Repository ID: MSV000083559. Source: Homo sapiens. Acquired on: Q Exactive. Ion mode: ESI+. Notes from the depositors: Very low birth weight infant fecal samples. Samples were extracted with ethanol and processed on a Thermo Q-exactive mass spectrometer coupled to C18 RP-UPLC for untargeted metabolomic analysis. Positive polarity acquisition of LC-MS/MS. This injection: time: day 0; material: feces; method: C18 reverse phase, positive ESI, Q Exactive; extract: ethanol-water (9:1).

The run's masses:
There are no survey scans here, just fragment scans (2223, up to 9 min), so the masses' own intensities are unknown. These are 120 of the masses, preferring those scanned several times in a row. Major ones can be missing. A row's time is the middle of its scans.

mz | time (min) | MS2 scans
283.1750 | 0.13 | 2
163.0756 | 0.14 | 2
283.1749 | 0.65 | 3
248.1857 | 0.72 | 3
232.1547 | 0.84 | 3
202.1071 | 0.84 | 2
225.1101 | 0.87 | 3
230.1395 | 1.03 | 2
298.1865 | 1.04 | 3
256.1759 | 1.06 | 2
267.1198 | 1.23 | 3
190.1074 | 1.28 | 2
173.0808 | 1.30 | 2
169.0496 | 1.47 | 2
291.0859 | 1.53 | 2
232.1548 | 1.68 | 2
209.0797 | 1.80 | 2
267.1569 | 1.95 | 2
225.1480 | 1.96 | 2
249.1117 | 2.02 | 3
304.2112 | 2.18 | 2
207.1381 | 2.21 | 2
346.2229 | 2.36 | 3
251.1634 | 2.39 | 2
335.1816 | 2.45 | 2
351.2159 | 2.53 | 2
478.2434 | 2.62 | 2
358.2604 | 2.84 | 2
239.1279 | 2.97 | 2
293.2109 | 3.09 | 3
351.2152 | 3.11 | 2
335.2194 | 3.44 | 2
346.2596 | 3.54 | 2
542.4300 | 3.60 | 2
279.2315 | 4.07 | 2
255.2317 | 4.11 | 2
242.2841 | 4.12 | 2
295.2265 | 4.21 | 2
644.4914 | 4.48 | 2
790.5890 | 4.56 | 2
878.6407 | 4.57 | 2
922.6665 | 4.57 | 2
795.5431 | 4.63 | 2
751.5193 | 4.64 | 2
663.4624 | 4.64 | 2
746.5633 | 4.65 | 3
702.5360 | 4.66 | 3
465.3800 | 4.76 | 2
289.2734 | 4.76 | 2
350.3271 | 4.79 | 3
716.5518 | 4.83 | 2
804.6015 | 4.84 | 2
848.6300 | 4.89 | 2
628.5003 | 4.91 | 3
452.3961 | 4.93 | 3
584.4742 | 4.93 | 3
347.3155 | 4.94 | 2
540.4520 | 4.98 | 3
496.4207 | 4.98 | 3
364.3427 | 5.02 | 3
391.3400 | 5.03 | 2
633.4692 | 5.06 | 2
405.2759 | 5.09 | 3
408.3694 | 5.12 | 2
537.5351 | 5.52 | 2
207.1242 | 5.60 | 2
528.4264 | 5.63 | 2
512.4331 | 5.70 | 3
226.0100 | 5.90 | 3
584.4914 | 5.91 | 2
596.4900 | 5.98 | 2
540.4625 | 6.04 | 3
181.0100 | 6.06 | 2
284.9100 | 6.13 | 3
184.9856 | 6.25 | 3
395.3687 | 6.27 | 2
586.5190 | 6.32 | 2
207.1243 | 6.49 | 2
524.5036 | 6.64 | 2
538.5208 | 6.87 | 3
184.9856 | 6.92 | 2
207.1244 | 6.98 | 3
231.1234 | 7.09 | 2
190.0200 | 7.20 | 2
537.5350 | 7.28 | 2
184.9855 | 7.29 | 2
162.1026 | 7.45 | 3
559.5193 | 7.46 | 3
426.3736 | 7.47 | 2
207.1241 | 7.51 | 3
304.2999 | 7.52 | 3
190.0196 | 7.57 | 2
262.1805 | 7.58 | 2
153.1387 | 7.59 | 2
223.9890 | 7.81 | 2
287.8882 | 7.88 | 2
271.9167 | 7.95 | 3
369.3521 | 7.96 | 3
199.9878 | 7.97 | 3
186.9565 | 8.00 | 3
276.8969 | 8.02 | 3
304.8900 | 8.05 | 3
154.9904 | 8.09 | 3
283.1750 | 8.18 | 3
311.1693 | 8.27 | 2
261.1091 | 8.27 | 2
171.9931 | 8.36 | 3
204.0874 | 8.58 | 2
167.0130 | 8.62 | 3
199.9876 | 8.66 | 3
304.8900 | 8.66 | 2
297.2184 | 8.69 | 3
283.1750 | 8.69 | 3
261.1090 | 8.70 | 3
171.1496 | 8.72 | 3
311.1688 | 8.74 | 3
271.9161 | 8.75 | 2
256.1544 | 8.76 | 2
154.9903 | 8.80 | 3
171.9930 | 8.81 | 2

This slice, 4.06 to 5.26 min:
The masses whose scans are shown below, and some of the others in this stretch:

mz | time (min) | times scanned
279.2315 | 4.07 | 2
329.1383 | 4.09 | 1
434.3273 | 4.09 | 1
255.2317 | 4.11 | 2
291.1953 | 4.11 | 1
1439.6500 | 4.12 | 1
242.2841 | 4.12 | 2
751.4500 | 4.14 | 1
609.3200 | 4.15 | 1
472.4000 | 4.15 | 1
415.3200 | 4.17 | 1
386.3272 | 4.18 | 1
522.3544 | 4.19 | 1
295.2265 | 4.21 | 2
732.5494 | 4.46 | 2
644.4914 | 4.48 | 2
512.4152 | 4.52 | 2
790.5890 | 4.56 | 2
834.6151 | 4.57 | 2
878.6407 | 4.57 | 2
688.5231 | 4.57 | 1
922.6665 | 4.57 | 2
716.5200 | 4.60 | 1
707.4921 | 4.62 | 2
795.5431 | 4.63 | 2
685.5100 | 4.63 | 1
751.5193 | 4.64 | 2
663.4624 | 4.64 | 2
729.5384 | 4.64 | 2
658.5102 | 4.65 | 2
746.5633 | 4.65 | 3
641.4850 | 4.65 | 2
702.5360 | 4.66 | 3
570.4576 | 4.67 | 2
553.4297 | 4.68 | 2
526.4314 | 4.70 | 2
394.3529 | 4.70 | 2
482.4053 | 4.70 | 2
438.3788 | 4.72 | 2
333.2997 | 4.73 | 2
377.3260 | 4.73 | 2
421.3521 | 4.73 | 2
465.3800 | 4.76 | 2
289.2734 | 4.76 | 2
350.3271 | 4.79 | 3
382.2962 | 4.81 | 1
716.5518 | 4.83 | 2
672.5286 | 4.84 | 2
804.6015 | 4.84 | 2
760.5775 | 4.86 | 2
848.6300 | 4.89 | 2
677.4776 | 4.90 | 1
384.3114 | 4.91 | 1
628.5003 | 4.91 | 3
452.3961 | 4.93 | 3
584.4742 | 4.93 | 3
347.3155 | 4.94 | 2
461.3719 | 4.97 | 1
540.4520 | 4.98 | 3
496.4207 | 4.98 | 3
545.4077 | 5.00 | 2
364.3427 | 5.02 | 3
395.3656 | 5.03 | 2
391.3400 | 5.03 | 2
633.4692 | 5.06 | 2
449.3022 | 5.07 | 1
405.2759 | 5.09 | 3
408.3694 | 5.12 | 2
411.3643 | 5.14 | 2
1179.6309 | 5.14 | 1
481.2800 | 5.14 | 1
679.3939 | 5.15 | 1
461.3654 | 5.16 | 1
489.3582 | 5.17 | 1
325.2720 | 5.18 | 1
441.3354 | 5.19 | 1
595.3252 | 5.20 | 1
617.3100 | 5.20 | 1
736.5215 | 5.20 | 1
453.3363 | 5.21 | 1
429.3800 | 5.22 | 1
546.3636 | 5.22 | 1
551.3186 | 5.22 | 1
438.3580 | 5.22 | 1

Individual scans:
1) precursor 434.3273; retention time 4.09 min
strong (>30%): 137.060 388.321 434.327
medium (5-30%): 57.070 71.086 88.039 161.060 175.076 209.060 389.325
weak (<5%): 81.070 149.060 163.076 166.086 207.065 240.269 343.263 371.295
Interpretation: Ion formula C26H44NO4+; adduct and structure open. (p = 0.99).
Peaks: 57.070 C4H9+ | 71.086 C5H11+ | 81.070 C6H9+ | 88.039 C3H6NO2+ | 137.060 C8H9O2+ | 149.060 C9H9O2+ | 161.060 C10H9O2+ | 163.076 C10H11O2+ | 166.086 C9H12NO2+ | 175.076 C11H11O2+ | 207.065 C11H11O4+ | 240.269 C16H34N+ | 343.263 C23H35O2+ loss of C3H9NO2 | 371.295 C25H39O2+ loss of CH5NO2 | 388.321 C25H42NO2+ loss of CH2O2 | 434.327 C26H44NO4+ precursor

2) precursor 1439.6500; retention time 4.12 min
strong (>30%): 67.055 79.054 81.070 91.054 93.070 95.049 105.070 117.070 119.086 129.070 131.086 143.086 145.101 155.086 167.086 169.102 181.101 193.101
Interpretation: Small ions: 169.102 C13H13+, 155.086 C12H11+, 145.101 C11H13+, 143.086 C11H11+, 131.086 C10H11+, 129.070 C10H9+, 119.086 C9H11+, 117.070 C9H9+, 105.070 C8H9+, 93.070 C7H9+, 91.054 C7H7+, 81.070 C6H9+, 79.054 C6H7+, 67.055 C5H7+.

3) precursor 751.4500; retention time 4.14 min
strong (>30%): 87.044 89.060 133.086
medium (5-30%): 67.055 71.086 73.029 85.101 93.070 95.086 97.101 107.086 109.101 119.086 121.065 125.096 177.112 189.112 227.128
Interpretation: Small ions: 119.086 C9H11+, 109.101 C8H13+, 107.086 C8H11+, 97.101 C7H13+, 95.086 C7H11+, 93.070 C7H9+, 89.060 C4H9O2+, 87.044 C4H7O2+, 85.101 C6H13+, 73.029 C3H5O2+, 71.086 C5H11+, 67.055 C5H7+. Ranked ion formulas (unconfirmed): C41H68O10P+, score 0.09.

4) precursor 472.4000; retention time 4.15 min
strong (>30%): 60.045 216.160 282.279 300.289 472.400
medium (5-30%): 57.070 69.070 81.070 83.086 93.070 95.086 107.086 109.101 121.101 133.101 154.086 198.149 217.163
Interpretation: Tentatively the lipid Cer 27:1;O4 (C27H53NO5, [M+H]+). (p = 0.66).
Peaks: 57.070 C4H9+ | 60.045 C2H6NO+ | 69.070 C5H9+ | 81.070 C6H9+ | 83.086 C6H11+ | 93.070 C7H9+ | 95.086 C7H11+ | 107.086 C8H11+ | 109.101 C8H13+ | 121.101 C9H13+ | 133.101 C10H13+ | 154.086 C8H12NO2+ | 198.149 C11H20NO2+ | 216.160 C11H22NO3+ | 282.279 C18H36NO+ | 300.289 C18H38NO2+ | 472.400 C27H54NO5+ precursor

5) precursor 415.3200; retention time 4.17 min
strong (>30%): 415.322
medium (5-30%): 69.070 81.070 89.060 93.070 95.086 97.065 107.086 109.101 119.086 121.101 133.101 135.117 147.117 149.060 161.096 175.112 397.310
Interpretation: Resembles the [M+H-H2O]+ spectrum of cholestan-6-oxo-3,5-diol (LMST01010126) (CC(C)CCCC(C)C1CCC2C3CC(=O)C4(O)CC(O)CCC4(C)C3CCC12C, m/z 401.3414); the precursor differs by +O -H2. (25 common, 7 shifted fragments) Ion formula C27H43O3+. Treat the relationship as a lead only.
Peaks: 69.070 C5H9+ | 81.070 C6H9+ | 93.070 C7H9+ | 95.086 C7H11+ | 97.065 C6H9O+ | 107.086 C8H11+ | 109.101 C8H13+ | 119.086 C9H11+ | 121.101 C9H13+ | 133.101 C10H13+ | 135.117 C10H15+ | 147.117 C11H15+ | 149.060 C9H9O2+ | 161.096 C11H13O+ | 175.112 C12H15O+ | 397.310 C27H41O2+ loss of H2O | 415.322 C27H43O3+ precursor

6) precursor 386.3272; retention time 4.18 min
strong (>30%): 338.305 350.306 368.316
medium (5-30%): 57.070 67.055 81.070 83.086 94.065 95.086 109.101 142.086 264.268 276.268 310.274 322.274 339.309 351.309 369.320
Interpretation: Tentative composition C22H44NO4+. (p = 0.76).
Peaks: 57.070 C4H9+ | 67.055 C5H7+ | 81.070 C6H9+ | 83.086 C6H11+ | 94.065 C6H8N+ | 95.086 C7H11+ | 109.101 C8H13+ | 142.086 C7H12NO2+ | 264.268 C18H34N+ | 276.268 C19H34N+ | 310.274 C19H36NO2+ loss of C3H8O2 | 322.274 C20H36NO2+ | 338.305 C21H40NO2+ loss of CH4O2 | 350.306 C22H40NO2+ loss of 2 H2O | 368.316 C22H42NO3+ loss of H2O

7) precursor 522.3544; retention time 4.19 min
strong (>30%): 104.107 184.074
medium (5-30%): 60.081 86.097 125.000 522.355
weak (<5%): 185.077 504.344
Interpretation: [M+H]+ of LPC 18:1, C26H52NO7P (rule-based lipid annotation).
Peaks: 60.081 C3H10N+ | 86.097 C5H12N+ | 104.107 C5H14NO+ | 125.000 C2H6O4P+ | 184.074 C5H15NO4P+ | 504.344 C26H51NO6P+ loss of H2O | 522.355 C26H53NO7P+ precursor

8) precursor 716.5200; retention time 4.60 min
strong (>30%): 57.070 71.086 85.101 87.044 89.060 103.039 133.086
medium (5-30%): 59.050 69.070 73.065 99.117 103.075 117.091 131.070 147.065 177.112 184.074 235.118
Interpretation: C35H74NO13+; most likely C35H70O13 as [M+NH4]+. No structure assigned. (p = 0.93).
Candidates for C35H70O13 [M+NH4]+, with the chance of each: CCCCCCCCCCCCCOCCOCCOCCOCCOCCOCCOCCOCCOCCOCCOCC(=O)O, p=0.49 | something else, p=0.51
Peaks: 57.070 C4H9+ | 59.050 C3H7O+ | 69.070 C5H9+ | 71.086 C5H11+ | 73.065 C4H9O+ | 85.101 C6H13+ | 87.044 C4H7O2+ | 89.060 C4H9O2+ | 99.117 C7H15+ | 103.039 C4H7O3+ | 103.075 C5H11O2+ | 117.091 C6H13O2+ | 131.070 C6H11O3+ | 133.086 C6H13O3+ | 147.065 C6H11O4+ | 177.112 C8H17O4+ | 235.118 C10H19O6+

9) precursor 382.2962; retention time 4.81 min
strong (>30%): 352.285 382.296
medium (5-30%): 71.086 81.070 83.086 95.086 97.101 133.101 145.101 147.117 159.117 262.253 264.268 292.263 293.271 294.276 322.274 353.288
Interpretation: Ion formula C22H40NO4+; adduct and structure open. (p = 0.98).
Peaks: 71.086 C5H11+ | 81.070 C6H9+ | 83.086 C6H11+ | 95.086 C7H11+ | 97.101 C7H13+ | 133.101 C10H13+ | 145.101 C11H13+ | 147.117 C11H15+ | 159.117 C12H15+ | 262.253 C18H32N+ | 264.268 C18H34N+ | 292.263 C19H34NO+ loss of C3H6O3 | 322.274 C20H36NO2+ loss of C2H4O2 | 352.285 C21H38NO3+ loss of CH2O | 382.296 C22H40NO4+ precursor

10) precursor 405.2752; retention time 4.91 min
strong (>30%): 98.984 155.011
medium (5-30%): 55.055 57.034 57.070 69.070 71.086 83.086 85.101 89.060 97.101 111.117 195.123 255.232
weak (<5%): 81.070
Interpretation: Tentative composition C21H42O5P+. (p = 0.68).
Candidates for C21H41O5P [M+H]+, with the chance of each: 1-o-(9z-octadecenyl)-glycero-2,3-cyclic-phosphate, CCCCCCCCC=CCCCCCCCCOCC1COP(=O)(O)O1, p=0.19 | something else, p=0.81
Peaks: 55.055 C4H7+ | 57.034 C3H5O+ | 57.070 C4H9+ | 69.070 C5H9+ | 71.086 C5H11+ | 81.070 C6H9+ | 83.086 C6H11+ | 85.101 C6H13+ | 97.101 C7H13+ | 98.984 H4O4P+ | 111.117 C8H15+ | 155.011 C3H8O5P+ | 255.232 C16H31O2+

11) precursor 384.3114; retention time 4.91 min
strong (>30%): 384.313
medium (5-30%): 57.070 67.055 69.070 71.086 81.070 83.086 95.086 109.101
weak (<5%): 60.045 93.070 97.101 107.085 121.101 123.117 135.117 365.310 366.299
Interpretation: Ion formula C22H42NO4+; adduct and structure open. (p = 1.00).
Peaks: 57.070 C4H9+ | 67.055 C5H7+ | 69.070 C5H9+ | 71.086 C5H11+ | 81.070 C6H9+ | 83.086 C6H11+ | 93.070 C7H9+ | 95.086 C7H11+ | 97.101 C7H13+ | 107.085 C8H11+ | 109.101 C8H13+ | 121.101 C9H13+ | 123.117 C9H15+ | 135.117 C10H15+ | 366.299 C22H40NO3+ loss of H2O | 384.313 C22H42NO4+ precursor

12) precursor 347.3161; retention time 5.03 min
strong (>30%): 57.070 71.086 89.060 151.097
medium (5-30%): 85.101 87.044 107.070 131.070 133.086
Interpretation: Likely 2-[2-(2-tetradecoxyethoxy)ethoxy]ethanol, CCCCCCCCCCCCCCOCCOCCOCCO or a close isomer (C20H42O4, [M+H]+). (p = 0.71). Class: Organooxygen compounds.
Peaks: 57.070 C4H9+ | 71.086 C5H11+ | 85.101 C6H13+ | 87.044 C4H7O2+ | 107.070 C4H11O3+ | 131.070 C6H11O3+ | 151.097 C6H15O4+

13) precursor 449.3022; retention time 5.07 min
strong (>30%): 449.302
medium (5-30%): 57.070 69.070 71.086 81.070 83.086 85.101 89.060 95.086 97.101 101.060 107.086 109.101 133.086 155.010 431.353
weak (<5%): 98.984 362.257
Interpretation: C28H42NaO3+; most likely C28H42O3 as [M+Na]+. No structure assigned. Another ion of the same compound would help confirm this. (p = 0.92).
Peaks: 57.070 C4H9+ | 69.070 C5H9+ | 71.086 C5H11+ | 81.070 C6H9+ | 83.086 C6H11+ | 85.101 C6H13+ | 95.086 C7H11+ | 97.101 C7H13+ | 101.060 C5H9O2+ | 107.086 C8H11+ | 109.101 C8H13+ | 362.257 C24H35NaO+• | 449.302 C28H42NaO3+ precursor

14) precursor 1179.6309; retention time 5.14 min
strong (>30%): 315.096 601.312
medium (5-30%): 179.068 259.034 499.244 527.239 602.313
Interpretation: Tentative composition C56H102NaO20P2+. Another ion of the same compound would help confirm this. Some main peaks are unassigned, so the spectrum may be mixed.

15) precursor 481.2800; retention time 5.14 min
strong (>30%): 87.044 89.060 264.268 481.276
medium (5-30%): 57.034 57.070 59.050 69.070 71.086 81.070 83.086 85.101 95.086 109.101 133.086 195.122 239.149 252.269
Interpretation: Tentative composition C24H42NaO8+. Another ion of the same compound would help confirm this. (p = 0.60).
Peaks: 57.034 C3H5O+ | 57.070 C4H9+ | 59.050 C3H7O+ | 69.070 C5H9+ | 71.086 C5H11+ | 81.070 C6H9+ | 83.086 C6H11+ | 85.101 C6H13+ | 87.044 C4H7O2+ | 89.060 C4H9O2+ | 95.086 C7H11+ | 109.101 C8H13+ | 133.086 C6H13O3+ | 195.122 C8H19O5+ | 239.149 C10H23O6+ | 481.276 C24H42NaO8+ precursor

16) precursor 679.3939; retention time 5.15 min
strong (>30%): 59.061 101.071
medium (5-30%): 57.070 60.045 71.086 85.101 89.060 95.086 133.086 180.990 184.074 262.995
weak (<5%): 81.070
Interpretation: Small ions: 101.071 C4H9N2O+, 95.086 C7H11+, 89.060 C4H9O2+, 85.101 C6H13+, 71.086 C5H11+, 60.045 C2H6NO+, 59.061 C2H7N2+, 57.070 C4H9+.

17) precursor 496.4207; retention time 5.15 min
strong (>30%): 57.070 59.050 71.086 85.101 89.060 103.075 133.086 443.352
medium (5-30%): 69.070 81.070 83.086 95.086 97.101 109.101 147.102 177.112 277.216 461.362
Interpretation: Tentatively 3,6,9,12,15,18-Hexaoxadotriacontan-1-ol, CCCCCCCCCCCCCCOCCOCCOCCOCCOCCOCCO or a related isomer (C26H54O7, [M+NH4]+). (p = 0.63). Class: Organooxygen compounds.
Peaks: 57.070 C4H9+ | 59.050 C3H7O+ | 69.070 C5H9+ | 71.086 C5H11+ | 81.070 C6H9+ | 83.086 C6H11+ | 85.101 C6H13+ | 95.086 C7H11+ | 97.101 C7H13+ | 103.075 C5H11O2+ | 109.101 C8H13+ | 147.102 C7H15O3+

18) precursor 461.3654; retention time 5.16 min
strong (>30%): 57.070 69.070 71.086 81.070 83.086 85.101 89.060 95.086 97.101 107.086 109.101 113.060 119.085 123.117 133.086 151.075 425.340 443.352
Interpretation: Tentative composition C29H49O4+. A better scan would help confirm this. (p = 0.79).
Peaks: 57.070 C4H9+ | 69.070 C5H9+ | 71.086 C5H11+ | 81.070 C6H9+ | 83.086 C6H11+ | 85.101 C6H13+ | 95.086 C7H11+ | 97.101 C7H13+ | 107.086 C8H11+ | 109.101 C8H13+ | 113.060 C6H9O2+ | 119.085 C9H11+ | 123.117 C9H15+ | 151.075 C9H11O2+ | 425.340 C29H45O2+ loss of 2 H2O | 443.352 C29H47O3+ loss of H2O

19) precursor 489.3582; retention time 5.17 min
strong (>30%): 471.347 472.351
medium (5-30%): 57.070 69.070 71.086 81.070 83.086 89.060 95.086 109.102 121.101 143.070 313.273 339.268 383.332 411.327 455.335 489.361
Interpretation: Tentative composition C30H49O5+. (p = 0.59).
Peaks: 57.070 C4H9+ | 69.070 C5H9+ | 71.086 C5H11+ | 81.070 C6H9+ | 83.086 C6H11+ | 95.086 C7H11+ | 109.102 C8H13+ | 121.101 C9H13+ | 143.070 C7H11O3+ | 313.273 C19H37O3+ | 339.268 C24H35O+ | 383.332 C27H43O+ | 411.327 C28H43O2+ loss of C2H6O3 | 471.347 C30H47O4+ loss of H2O | 489.361 C30H49O5+ precursor

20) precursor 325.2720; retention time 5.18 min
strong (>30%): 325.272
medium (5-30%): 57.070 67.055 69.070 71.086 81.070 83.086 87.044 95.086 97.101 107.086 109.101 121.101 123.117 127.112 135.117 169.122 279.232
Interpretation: Level 3: related to FA 18:1, with +C2H2O (+42.0106 Da). 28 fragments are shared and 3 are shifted. Ion C20H37O3+, neutral C20H36O3. The formula is firmer than the structure.
Peaks: 57.070 C4H9+ | 67.055 C5H7+ | 69.070 C5H9+ | 71.086 C5H11+ | 81.070 C6H9+ | 83.086 C6H11+ | 95.086 C7H11+ | 97.101 C7H13+ | 107.086 C8H11+ | 109.101 C8H13+ | 121.101 C9H13+ | 123.117 C9H15+ | 127.112 C8H15O+ | 135.117 C10H15+ | 169.122 C10H17O2+ | 325.272 C20H37O3+ precursor

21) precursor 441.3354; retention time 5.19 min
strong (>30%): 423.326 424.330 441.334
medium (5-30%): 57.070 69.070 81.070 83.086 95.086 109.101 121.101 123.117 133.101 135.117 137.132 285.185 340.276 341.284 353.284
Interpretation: C29H45O3+; most likely C29H44O3 as [M+H]+. No structure assigned. (p = 0.87).
Peaks: 57.070 C4H9+ | 69.070 C5H9+ | 81.070 C6H9+ | 83.086 C6H11+ | 95.086 C7H11+ | 109.101 C8H13+ | 121.101 C9H13+ | 123.117 C9H15+ | 133.101 C10H13+ | 135.117 C10H15+ | 137.132 C10H17+ | 285.185 C19H25O2+ | 341.284 C24H37O+ | 353.284 C25H37O+ loss of C4H8O2 | 423.326 C29H43O2+ loss of H2O | 441.334 C29H45O3+ precursor

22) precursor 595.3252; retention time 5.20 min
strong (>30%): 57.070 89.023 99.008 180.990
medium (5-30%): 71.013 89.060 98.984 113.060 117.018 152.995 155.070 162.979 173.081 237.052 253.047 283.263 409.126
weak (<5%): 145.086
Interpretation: Tentative composition C28H52O11P+. (p = 0.65).
Peaks: 57.070 C4H9+ | 71.013 C3H3O2+ | 89.023 C3H5O3+ | 89.060 C4H9O2+ | 98.984 H4O4P+ | 99.008 C4H3O3+ | 113.060 C6H9O2+ | 117.018 C4H5O4+ | 145.086 C7H13O3+ | 152.995 C3H6O5P+ | 155.070 C8H11O3+ | 162.979 C4H4O5P+ | 173.081 C8H13O4+ | 180.990 C4H6O6P+ | 237.052 C8H14O6P+ | 253.047 C8H14O7P+ | 283.263 C18H35O2+ | 409.126 C16H26O10P+

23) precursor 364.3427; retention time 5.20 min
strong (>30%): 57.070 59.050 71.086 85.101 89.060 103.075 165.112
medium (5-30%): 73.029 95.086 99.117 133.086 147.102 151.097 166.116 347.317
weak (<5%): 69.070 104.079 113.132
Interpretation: Appears at about the same time as scan 12, and the two masses fit one molecule, C20H42O4, as [M+H]+ there and [M+NH4]+ here. From this scan alone: Tentatively 1-[2-[2-(2-methoxyethoxy)ethoxy]ethoxy]tridecane, CCCCCCCCCCCCCOCCOCCOCCOC or a related isomer (C20H42O4, [M+NH4]+). (p = 0.61).
Peaks: 57.070 C4H9+ | 59.050 C3H7O+ | 69.070 C5H9+ | 71.086 C5H11+ | 73.029 C3H5O2+ | 85.101 C6H13+ | 95.086 C7H11+ | 99.117 C7H15+ | 103.075 C5H11O2+ | 113.132 C8H17+ | 147.102 C7H15O3+ | 151.097 C6H15O4+ | 165.112 C7H17O4+ | 347.317 C20H43O4+ loss of NH3

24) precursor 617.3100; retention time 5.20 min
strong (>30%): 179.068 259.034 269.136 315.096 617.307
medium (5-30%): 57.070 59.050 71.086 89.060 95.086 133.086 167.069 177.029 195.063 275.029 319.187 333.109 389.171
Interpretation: Small ions: 95.086 C7H11+, 89.060 C4H9O2+, 71.086 C5H11+, 59.050 C3H7O+, 57.070 C4H9+.

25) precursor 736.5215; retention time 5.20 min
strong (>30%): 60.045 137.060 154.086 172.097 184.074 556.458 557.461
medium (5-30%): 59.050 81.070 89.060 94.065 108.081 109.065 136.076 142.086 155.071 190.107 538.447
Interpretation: Neutral losses: C6H12O6 to 556.458. Small ions: 108.081 C7H10N+, 94.065 C6H8N+, 89.060 C4H9O2+, 81.070 C6H9+, 60.045 C2H6NO+, 59.050 C3H7O+.

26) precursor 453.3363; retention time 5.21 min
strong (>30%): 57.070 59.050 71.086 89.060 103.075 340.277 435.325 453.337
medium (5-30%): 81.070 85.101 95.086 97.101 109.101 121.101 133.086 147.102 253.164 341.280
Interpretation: Ion formula C30H45O3+; adduct and structure open. A better scan would help confirm this. (p = 0.92).
Peaks: 57.070 C4H9+ | 59.050 C3H7O+ | 71.086 C5H11+ | 81.070 C6H9+ | 85.101 C6H13+ | 95.086 C7H11+ | 97.101 C7H13+ | 103.075 C5H11O2+ | 109.101 C8H13+ | 121.101 C9H13+ | 147.102 C7H15O3+ | 340.277 C24H36O+• | 435.325 C30H43O2+ loss of H2O | 453.337 C30H45O3+ precursor

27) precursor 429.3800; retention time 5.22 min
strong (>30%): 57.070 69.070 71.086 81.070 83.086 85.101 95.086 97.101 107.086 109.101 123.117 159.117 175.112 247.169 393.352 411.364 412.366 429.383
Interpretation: Small ions: 159.117 C12H15+, 123.117 C9H15+, 109.101 C8H13+, 107.086 C8H11+, 97.101 C7H13+, 95.086 C7H11+, 85.101 C6H13+, 83.086 C6H11+, 81.070 C6H9+, 71.086 C5H11+, 69.070 C5H9+, 57.070 C4H9+.

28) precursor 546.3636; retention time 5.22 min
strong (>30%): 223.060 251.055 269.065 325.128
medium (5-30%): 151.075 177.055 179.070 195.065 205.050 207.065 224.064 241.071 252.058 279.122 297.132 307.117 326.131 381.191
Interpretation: C28H52NO9+; most likely C28H48O9 as [M+NH4]+. No structure assigned. (p = 0.88).
Peaks: 151.075 C9H11O2+ | 177.055 C10H9O3+ | 179.070 C10H11O3+ | 195.065 C10H11O4+ | 205.050 C11H9O4+ | 207.065 C11H11O4+ | 223.060 C11H11O5+ | 241.071 C11H13O6+ | 251.055 C12H11O6+ | 269.065 C12H13O7+ | 279.122 C15H19O5+ | 297.132 C15H21O6+

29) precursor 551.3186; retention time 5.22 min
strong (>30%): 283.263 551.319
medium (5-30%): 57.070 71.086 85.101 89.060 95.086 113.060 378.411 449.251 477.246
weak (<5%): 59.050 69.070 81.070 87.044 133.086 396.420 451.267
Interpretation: Comes out with scan 28, and the two masses fit one molecule, C28H48O9, as [M+NH4]+ there and [M+Na]+ here. The ion is then C28H48NaO9+.
Peaks: 57.070 C4H9+ | 59.050 C3H7O+ | 69.070 C5H9+ | 71.086 C5H11+ | 81.070 C6H9+ | 85.101 C6H13+ | 87.044 C4H7O2+ | 89.060 C4H9O2+ | 95.086 C7H11+ | 113.060 C6H9O2+ | 133.086 C6H13O3+ | 283.263 C18H35O2+ | 477.246 C24H38NaO8+ loss of C4H10O | 551.319 C28H48NaO9+ precursor

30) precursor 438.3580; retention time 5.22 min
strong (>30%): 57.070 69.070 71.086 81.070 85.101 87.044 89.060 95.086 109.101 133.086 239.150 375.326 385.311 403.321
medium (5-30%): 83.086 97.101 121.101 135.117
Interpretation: C26H48NO4+; most likely C26H44O4 as [M+NH4]+. No structure assigned. A better scan would help confirm this. (p = 0.91).
Peaks: 57.070 C4H9+ | 69.070 C5H9+ | 71.086 C5H11+ | 81.070 C6H9+ | 83.086 C6H11+ | 85.101 C6H13+ | 87.044 C4H7O2+ | 95.086 C7H11+ | 97.101 C7H13+ | 109.101 C8H13+ | 121.101 C9H13+ | 135.117 C10H15+ | 375.326 C25H43O2+ loss of CH5NO2 | 385.311 C26H41O2+ loss of 2 H2O + NH3 | 403.321 C26H43O3+ loss of H2O + NH3

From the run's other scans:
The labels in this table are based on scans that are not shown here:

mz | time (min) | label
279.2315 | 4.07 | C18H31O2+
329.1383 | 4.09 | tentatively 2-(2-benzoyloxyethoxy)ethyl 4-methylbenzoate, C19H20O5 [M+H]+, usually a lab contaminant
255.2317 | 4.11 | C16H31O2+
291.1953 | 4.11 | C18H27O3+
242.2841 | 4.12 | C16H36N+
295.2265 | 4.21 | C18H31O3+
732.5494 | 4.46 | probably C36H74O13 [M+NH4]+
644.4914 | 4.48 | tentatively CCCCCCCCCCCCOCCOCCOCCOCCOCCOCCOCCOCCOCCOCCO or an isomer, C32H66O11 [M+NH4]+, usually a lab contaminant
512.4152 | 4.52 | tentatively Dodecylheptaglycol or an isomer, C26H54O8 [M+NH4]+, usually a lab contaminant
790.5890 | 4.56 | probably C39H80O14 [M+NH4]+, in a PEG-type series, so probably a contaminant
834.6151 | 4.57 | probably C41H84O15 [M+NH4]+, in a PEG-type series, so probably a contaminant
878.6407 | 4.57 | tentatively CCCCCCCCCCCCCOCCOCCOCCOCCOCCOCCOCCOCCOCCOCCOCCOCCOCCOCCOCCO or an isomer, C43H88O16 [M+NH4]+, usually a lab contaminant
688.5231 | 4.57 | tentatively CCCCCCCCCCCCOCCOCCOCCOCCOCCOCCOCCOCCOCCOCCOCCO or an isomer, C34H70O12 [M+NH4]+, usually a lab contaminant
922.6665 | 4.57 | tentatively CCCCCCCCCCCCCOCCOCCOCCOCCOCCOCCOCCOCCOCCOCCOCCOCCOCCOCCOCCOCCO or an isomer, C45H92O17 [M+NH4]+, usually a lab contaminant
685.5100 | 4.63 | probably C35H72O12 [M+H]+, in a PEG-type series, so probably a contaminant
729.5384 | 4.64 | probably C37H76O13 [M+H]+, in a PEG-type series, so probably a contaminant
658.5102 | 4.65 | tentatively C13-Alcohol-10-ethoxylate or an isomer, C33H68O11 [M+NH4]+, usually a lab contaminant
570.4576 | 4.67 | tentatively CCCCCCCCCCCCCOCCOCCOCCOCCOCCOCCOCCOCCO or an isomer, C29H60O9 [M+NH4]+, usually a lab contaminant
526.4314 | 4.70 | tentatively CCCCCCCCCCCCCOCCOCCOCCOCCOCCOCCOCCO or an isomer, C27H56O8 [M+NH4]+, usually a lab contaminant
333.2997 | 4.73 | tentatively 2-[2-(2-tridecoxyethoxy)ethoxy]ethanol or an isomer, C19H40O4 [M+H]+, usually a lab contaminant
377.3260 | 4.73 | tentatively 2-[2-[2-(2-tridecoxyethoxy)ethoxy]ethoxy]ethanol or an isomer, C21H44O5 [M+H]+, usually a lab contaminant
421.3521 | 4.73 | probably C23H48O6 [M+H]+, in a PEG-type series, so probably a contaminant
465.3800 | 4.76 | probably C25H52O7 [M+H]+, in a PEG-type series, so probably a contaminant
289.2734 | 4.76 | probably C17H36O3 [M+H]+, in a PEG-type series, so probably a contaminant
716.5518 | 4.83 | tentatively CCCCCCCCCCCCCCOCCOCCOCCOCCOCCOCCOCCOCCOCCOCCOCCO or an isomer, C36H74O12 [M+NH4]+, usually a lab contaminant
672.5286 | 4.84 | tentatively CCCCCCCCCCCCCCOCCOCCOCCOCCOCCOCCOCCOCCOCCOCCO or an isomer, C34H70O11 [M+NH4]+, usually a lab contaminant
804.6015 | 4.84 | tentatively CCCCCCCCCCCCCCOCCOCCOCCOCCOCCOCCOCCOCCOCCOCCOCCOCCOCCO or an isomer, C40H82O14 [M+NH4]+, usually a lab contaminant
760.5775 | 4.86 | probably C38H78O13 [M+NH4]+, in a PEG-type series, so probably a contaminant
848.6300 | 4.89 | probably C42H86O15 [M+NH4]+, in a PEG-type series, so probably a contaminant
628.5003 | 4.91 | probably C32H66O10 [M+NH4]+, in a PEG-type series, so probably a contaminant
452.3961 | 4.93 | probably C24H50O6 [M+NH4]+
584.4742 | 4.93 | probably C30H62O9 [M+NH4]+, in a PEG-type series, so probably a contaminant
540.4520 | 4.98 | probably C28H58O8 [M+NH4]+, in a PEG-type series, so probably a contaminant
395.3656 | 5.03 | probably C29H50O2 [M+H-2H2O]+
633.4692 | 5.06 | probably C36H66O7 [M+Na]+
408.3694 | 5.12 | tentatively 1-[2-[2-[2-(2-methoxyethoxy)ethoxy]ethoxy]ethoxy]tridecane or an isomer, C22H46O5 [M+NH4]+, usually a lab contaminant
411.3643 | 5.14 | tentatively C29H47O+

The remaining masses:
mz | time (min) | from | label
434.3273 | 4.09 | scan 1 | C26H44NO4+
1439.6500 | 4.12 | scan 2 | no label
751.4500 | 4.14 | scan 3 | no label
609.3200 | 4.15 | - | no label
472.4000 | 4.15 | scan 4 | tentatively Cer 27:1;O4, C27H53NO5 [M+H]+
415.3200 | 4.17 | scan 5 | C27H43O3+
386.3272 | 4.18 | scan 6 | tentatively C22H44NO4+
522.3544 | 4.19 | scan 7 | LPC 18:1, C26H52NO7P [M+H]+
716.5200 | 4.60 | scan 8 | probably C35H70O13 [M+NH4]+
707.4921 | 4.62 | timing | probably [M+Na]+ of the molecule that gives 685.5100 (C35H72O12), in a PEG-type series, so probably a contaminant
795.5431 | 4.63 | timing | probably [M+Na]+ of the molecule that gives 790.5890 (C39H80O14), in a PEG-type series, so probably a contaminant
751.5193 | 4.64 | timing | probably [M+Na]+ of the molecule that gives 729.5384 (C37H76O13), in a PEG-type series, so probably a contaminant
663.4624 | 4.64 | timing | probably [M+Na]+ of the molecule that gives 658.5102 (tentatively C13-Alcohol-10-ethoxylate or an isomer), usually a lab contaminant
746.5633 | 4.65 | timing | probably [M+NH4]+ of the molecule that gives 729.5384 (C37H76O13), in a PEG-type series, so probably a contaminant
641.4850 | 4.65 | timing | probably [M+H]+ of the molecule that gives 658.5102 (tentatively C13-Alcohol-10-ethoxylate or an isomer), usually a lab contaminant
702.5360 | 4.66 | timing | probably [M+NH4]+ of the molecule that gives 685.5100 (C35H72O12), in a PEG-type series, so probably a contaminant
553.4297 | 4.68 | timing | probably [M+H]+ of the molecule that gives 570.4576 (tentatively CCCCCCCCCCCCCOCCOCCOCCOCCOCCOCCOCCOCCO or an isomer), usually a lab contaminant
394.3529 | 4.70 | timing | probably [M+NH4]+ of the molecule that gives 377.3260 (C21H44O5), usually a lab contaminant
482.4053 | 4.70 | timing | probably [M+NH4]+ of the molecule that gives 465.3800 (C25H52O7), in a PEG-type series, so probably a contaminant
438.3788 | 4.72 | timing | probably [M+NH4]+ of the molecule that gives 421.3521 (C23H48O6), in a PEG-type series, so probably a contaminant
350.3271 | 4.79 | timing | probably [M+NH4]+ of the molecule that gives 333.2997 (tentatively 2-[2-(2-tridecoxyethoxy)ethoxy]ethanol or an isomer), usually a lab contaminant
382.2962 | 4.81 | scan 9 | C22H40NO4+
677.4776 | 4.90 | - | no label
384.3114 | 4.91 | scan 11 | C22H42NO4+
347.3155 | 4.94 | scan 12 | likely 2-[2-(2-tetradecoxyethoxy)ethoxy]ethanol or an isomer, C20H42O4 [M+H]+, usually a lab contaminant
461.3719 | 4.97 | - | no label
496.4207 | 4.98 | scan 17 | tentatively 3,6,9,12,15,18-Hexaoxadotriacontan-1-ol or an isomer, C26H54O7 [M+NH4]+, usually a lab contaminant
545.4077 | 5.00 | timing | probably [M+Na]+ of the molecule that gives 540.4520 (C28H58O8), in a PEG-type series, so probably a contaminant
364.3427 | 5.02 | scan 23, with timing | tentatively 1-[2-[2-(2-methoxyethoxy)ethoxy]ethoxy]tridecane or an isomer, C20H42O4 [M+NH4]+, usually a lab contaminant, though it may just be [M+NH4]+ of the molecule that gives 347.3155 (likely 2-[2-(2-tetradecoxyethoxy)ethoxy]ethanol or an isomer), usually a lab contaminant
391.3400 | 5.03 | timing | probably [M+H]+ of the molecule that gives 408.3694 (C22H46O5), usually a lab contaminant
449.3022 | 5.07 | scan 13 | probably C28H42O3 [M+Na]+
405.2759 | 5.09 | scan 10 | tentatively C21H42O5P+
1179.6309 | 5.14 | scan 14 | tentatively C56H102NaO20P2+ (the spectrum may be mixed)
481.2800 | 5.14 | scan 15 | tentatively C24H42NaO8+
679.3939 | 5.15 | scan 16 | no label
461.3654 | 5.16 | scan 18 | tentatively C29H49O4+
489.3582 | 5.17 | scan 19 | tentatively C30H49O5+
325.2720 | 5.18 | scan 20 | C20H37O3+
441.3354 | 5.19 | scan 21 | probably C29H44O3 [M+H]+
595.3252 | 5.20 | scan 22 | tentatively C28H52O11P+
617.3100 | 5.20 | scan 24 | no label
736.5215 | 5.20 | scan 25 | no label
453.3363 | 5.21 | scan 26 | probably C30H45O3+
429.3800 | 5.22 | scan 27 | no label
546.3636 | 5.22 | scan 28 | probably C28H48O9 [M+NH4]+
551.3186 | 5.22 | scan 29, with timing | probably [M+Na]+ of the molecule that gives 546.3636 (C28H48O9)
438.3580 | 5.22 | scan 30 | probably C26H44O4 [M+NH4]+

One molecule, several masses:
- At 4.56 min, 2 masses probably come from one molecule, C39H80O14, in a PEG-type series, so probably a contaminant: 790.5890 [M+NH4]+ and 795.5431 [M+Na]+.
- At 4.63 min, 3 masses probably come from one molecule, C35H72O12, in a PEG-type series, so probably a contaminant: 685.5100 [M+H]+, 707.4921 [M+Na]+ and 702.5360 [M+NH4]+.
- At 4.64 min, 3 masses probably come from one molecule, C37H76O13, in a PEG-type series, so probably a contaminant: 729.5384 [M+H]+, 751.5193 [M+Na]+ and 746.5633 [M+NH4]+.
- At 4.65 min, 3 masses probably come from one molecule, tentatively C13-Alcohol-10-ethoxylate or an isomer (C33H68O11), usually a lab contaminant: 658.5102 [M+NH4]+, 641.4850 [M+H]+ and 663.4624 [M+Na]+.
- At 4.67 min, 2 masses probably come from one molecule, tentatively CCCCCCCCCCCCCOCCOCCOCCOCCOCCOCCOCCOCCO or an isomer (C29H60O9), usually a lab contaminant: 570.4576 [M+NH4]+ and 553.4297 [M+H]+.
- At 4.73 min, 2 masses probably come from one molecule, tentatively 2-[2-(2-tridecoxyethoxy)ethoxy]ethanol or an isomer (C19H40O4), usually a lab contaminant: 333.2997 [M+H]+ and 350.3271 [M+NH4]+.
- At 4.73 min, 2 masses probably come from one molecule, tentatively 2-[2-[2-(2-tridecoxyethoxy)ethoxy]ethoxy]ethanol or an isomer (C21H44O5), usually a lab contaminant: 377.3260 [M+H]+ and 394.3529 [M+NH4]+.
- At 4.73 min, 2 masses probably come from one molecule, C23H48O6, in a PEG-type series, so probably a contaminant: 421.3521 [M+H]+ and 438.3788 [M+NH4]+.
- At 4.76 min, 2 masses probably come from one molecule, C25H52O7, in a PEG-type series, so probably a contaminant: 465.3800 [M+H]+ and 482.4053 [M+NH4]+.
- At 4.98 min, 2 masses probably come from one molecule, C28H58O8, in a PEG-type series, so probably a contaminant: 540.4520 [M+NH4]+ and 545.4077 [M+Na]+.
- At 5.12 min, 2 masses probably come from one molecule, tentatively 1-[2-[2-[2-(2-methoxyethoxy)ethoxy]ethoxy]ethoxy]tridecane or an isomer (C22H46O5), usually a lab contaminant: 408.3694 [M+NH4]+ and 391.3400 [M+H]+.
- At 5.22 min, 2 masses probably come from one molecule, C28H48O9: 546.3636 [M+NH4]+ and 551.3186 [M+Na]+.